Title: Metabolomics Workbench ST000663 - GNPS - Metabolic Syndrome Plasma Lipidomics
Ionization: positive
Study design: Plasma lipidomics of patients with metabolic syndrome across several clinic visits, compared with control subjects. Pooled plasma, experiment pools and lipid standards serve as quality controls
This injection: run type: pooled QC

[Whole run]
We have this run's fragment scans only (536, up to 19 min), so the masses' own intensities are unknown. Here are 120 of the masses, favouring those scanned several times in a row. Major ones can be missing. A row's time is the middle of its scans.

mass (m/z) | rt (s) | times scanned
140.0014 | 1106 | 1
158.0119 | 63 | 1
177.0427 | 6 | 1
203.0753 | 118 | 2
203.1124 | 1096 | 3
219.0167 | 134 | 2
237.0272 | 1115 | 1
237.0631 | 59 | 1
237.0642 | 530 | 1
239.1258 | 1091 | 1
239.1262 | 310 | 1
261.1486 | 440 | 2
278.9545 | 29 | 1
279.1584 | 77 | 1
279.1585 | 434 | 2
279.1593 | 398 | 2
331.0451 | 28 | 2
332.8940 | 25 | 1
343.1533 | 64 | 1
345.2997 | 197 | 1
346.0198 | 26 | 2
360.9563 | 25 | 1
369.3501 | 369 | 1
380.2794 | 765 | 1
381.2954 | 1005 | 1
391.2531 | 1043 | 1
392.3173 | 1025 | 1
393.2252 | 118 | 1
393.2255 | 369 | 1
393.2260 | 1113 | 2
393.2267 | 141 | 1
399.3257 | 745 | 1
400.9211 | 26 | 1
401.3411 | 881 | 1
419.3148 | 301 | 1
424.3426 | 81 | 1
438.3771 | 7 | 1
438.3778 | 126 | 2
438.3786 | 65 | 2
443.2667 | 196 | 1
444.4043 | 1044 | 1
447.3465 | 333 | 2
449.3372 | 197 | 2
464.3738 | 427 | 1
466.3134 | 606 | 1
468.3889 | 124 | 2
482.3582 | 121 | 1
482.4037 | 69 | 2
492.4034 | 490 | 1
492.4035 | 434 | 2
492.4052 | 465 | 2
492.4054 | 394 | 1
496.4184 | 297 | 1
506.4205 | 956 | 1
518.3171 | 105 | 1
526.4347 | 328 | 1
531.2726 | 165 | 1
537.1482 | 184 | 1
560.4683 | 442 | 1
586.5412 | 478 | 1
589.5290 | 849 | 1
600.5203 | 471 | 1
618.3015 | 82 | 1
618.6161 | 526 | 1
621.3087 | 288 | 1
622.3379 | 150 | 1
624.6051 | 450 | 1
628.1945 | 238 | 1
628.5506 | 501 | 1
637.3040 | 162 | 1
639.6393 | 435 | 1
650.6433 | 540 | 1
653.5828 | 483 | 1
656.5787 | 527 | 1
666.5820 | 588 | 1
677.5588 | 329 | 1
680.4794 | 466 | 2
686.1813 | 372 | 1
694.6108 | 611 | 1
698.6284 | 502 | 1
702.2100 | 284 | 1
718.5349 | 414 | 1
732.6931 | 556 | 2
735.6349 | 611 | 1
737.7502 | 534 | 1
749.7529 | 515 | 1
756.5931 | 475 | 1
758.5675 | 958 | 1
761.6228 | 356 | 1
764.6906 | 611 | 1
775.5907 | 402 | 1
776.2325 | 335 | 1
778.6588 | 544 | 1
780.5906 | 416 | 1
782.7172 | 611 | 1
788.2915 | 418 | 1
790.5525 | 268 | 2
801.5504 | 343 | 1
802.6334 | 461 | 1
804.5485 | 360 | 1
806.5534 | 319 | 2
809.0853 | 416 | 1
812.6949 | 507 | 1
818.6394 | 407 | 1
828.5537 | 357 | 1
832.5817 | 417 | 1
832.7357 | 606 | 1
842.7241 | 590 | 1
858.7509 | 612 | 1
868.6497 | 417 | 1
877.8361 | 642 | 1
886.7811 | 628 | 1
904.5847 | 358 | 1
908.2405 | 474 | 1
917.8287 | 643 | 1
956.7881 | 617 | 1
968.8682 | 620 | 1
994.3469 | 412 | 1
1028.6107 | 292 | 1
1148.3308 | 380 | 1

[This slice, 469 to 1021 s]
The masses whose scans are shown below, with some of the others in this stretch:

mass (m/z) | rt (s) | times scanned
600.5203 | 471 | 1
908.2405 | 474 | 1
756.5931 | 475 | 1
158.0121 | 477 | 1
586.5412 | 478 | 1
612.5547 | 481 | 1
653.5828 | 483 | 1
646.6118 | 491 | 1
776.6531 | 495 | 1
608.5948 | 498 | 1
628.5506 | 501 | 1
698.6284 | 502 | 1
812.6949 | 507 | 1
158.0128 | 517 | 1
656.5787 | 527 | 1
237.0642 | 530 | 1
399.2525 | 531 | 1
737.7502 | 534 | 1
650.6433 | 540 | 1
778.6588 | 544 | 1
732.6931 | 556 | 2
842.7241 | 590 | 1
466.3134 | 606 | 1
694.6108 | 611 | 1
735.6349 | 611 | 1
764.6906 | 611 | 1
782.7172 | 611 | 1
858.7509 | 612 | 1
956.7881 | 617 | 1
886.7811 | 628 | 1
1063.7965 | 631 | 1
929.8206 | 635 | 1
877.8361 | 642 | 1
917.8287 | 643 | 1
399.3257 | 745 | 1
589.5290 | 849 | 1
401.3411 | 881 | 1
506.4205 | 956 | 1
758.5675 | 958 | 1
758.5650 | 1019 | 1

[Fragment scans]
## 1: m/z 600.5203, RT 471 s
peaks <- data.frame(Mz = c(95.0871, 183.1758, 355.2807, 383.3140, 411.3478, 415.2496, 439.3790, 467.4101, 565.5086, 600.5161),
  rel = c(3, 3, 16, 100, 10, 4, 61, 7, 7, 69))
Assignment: Lipid: TG 32:0 (C35H66O6, [M+NH4]+).
Assigned peaks: m/z 600.5161 C35H70NO6+ (precursor); m/z 467.4101 C29H55O4+; m/z 439.3790 C27H51O4+; m/z 411.3478 C25H47O4+; m/z 383.3140 C23H43O4+

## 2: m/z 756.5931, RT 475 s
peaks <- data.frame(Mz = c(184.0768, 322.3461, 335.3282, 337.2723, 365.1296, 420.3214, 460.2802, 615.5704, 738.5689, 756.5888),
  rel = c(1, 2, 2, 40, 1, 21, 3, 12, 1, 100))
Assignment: Likely formula C43H82NO7P ([M+H]+, ion C43H83NO7P+).
Assigned peaks: m/z 756.5888 C43H83NO7P+ (precursor); m/z 615.5704 C41H75O3+; m/z 460.2802 C23H43NO6P+; m/z 420.3214 C22H47NO4P+; m/z 337.2723 C21H37O3+; m/z 335.3282 C23H43O+; m/z 322.3461 C22H44N+

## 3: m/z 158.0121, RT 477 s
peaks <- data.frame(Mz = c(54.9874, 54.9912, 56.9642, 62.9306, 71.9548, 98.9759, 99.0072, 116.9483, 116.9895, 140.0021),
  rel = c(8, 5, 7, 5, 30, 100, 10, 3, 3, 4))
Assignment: Reads as inorganic or metal-containing ion.

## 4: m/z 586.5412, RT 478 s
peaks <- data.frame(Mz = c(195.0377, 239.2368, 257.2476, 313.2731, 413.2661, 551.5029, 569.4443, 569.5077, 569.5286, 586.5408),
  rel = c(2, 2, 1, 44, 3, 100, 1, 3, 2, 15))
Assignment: diacylglycerol; DG 16:0_16:0; C35H68O5; [M+NH4]+.
Assigned peaks: m/z 586.5408 C35H72NO5+ (precursor); m/z 551.5029 C35H67O4+ loss of H2O + NH3; m/z 313.2731 C19H37O3+

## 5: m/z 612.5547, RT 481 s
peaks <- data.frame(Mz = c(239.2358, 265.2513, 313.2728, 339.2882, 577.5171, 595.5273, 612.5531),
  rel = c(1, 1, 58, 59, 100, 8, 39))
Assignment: DG 16:0_18:1, C37H70O5, [M+NH4]+; diacylglycerol by its class-specific fragments.
Assigned peaks: m/z 612.5531 C37H74NO5+ (precursor); m/z 595.5273 C37H71O5+ loss of NH3; m/z 577.5171 C37H69O4+ loss of H2O + NH3; m/z 339.2882 C21H39O3+; m/z 313.2728 C19H37O3+

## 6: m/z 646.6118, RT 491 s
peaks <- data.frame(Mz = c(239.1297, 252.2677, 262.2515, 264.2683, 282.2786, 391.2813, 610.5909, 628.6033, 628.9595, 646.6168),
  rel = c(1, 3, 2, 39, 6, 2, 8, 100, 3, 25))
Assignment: The fragments point to ceramide: Cer 18:1;O2/24:2, C42H79NO3, [M+H]+. Double-bond positions are not determined.
Assigned peaks: m/z 646.6168 C42H80NO3+ (precursor); m/z 628.6033 C42H78NO2+ loss of H2O; m/z 610.5909 C42H76NO+ loss of 2 H2O; m/z 282.2786 C18H36NO+; m/z 264.2683 C18H34N+

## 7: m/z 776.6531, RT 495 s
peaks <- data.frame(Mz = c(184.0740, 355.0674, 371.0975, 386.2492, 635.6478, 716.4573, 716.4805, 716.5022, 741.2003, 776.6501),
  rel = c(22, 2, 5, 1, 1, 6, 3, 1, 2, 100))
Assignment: ether phosphatidylcholine; PC O-36:0; C44H90NO7P; [M+H]+.
Assigned peaks: m/z 776.6501 C44H91NO7P+ (precursor); m/z 184.0740 C5H15NO4P+

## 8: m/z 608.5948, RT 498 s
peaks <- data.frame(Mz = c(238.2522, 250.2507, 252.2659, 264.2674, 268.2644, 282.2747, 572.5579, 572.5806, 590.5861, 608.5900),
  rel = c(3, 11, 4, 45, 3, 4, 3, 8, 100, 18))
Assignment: Likely formula C39H77NO3 ([M+H]+, ion C39H78NO3+). Class: Sphingolipids.
Assigned peaks: m/z 608.5900 C39H78NO3+ (precursor); m/z 590.5861 C39H76NO2+ loss of H2O; m/z 264.2674 C18H34N+

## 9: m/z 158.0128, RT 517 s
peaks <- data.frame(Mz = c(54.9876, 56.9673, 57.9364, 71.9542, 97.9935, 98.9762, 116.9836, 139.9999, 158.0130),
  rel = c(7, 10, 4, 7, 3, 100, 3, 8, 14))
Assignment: Reads as inorganic or metal-containing ion.

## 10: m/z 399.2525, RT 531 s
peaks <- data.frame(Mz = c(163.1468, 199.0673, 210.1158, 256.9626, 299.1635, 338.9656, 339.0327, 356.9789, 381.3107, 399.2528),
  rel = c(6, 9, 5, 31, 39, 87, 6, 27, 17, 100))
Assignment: Ion formula C18H40O7P+; adduct and structure open.

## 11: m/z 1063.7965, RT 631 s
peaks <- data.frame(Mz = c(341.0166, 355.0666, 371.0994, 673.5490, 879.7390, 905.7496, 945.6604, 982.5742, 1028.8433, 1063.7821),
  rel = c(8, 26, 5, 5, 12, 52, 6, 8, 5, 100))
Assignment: Reads as siloxane background ion. A better scan would help confirm this.

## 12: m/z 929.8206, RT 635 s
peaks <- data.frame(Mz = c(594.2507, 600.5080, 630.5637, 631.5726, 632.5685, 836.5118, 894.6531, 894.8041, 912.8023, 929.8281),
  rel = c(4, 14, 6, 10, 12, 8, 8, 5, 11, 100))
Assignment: Tentative composition C58H109N2O6+. Another ion of the same compound would help confirm this.

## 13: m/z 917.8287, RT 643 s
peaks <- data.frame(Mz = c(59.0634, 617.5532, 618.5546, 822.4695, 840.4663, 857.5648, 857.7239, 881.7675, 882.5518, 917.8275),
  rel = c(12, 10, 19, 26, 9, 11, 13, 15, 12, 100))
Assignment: Ion formula C57H109N2O6+; adduct and structure open. Another ion of the same compound would help confirm this.

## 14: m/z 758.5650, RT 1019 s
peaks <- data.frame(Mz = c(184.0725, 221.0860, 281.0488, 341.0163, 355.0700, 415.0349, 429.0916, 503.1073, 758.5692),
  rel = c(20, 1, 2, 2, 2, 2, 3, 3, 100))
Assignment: PC 34:2, C42H80NO8P, [M+H]+; phosphatidylcholine by its class-specific fragments.
Assigned peaks: m/z 758.5692 C42H81NO8P+ (precursor); m/z 184.0725 C5H15NO4P+

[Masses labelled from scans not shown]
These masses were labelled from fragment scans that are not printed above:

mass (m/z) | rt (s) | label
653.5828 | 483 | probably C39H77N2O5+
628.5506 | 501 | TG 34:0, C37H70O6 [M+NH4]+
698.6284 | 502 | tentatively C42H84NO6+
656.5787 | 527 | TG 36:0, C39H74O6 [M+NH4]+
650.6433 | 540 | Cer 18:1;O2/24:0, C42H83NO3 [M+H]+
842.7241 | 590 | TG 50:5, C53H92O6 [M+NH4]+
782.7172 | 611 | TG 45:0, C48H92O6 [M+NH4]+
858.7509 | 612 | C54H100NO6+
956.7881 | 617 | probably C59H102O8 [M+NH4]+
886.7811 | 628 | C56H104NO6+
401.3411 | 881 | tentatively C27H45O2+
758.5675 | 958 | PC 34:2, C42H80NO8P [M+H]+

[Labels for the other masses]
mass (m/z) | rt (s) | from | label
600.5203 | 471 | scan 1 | TG 32:0, C35H66O6 [M+NH4]+
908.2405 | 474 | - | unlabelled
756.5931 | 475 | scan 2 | probably C43H82NO7P [M+H]+
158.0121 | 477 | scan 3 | probably an inorganic or metal-containing ion
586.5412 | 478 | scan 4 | DG 16:0_16:0, C35H68O5 [M+NH4]+
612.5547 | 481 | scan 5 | DG 16:0_18:1, C37H70O5 [M+NH4]+
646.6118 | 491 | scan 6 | Cer 18:1;O2/24:2, C42H79NO3 [M+H]+
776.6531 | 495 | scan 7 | PC O-36:0, C44H90NO7P [M+H]+
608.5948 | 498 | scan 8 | probably C39H77NO3 [M+H]+
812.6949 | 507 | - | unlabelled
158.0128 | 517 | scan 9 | probably an inorganic or metal-containing ion
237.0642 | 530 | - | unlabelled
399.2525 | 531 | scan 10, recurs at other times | probably C18H40O7P+ (perhaps background, or a peak's tail)
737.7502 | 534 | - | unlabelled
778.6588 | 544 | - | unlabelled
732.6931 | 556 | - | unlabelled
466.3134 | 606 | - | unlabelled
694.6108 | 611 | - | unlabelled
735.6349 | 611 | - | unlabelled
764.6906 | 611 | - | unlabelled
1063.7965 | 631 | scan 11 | probably a siloxane background ion
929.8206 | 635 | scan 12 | tentatively C58H109N2O6+
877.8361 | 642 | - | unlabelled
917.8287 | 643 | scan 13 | probably C57H109N2O6+
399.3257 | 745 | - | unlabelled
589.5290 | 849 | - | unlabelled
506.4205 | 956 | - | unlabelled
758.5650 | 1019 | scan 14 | PC 34:2, C42H80NO8P [M+H]+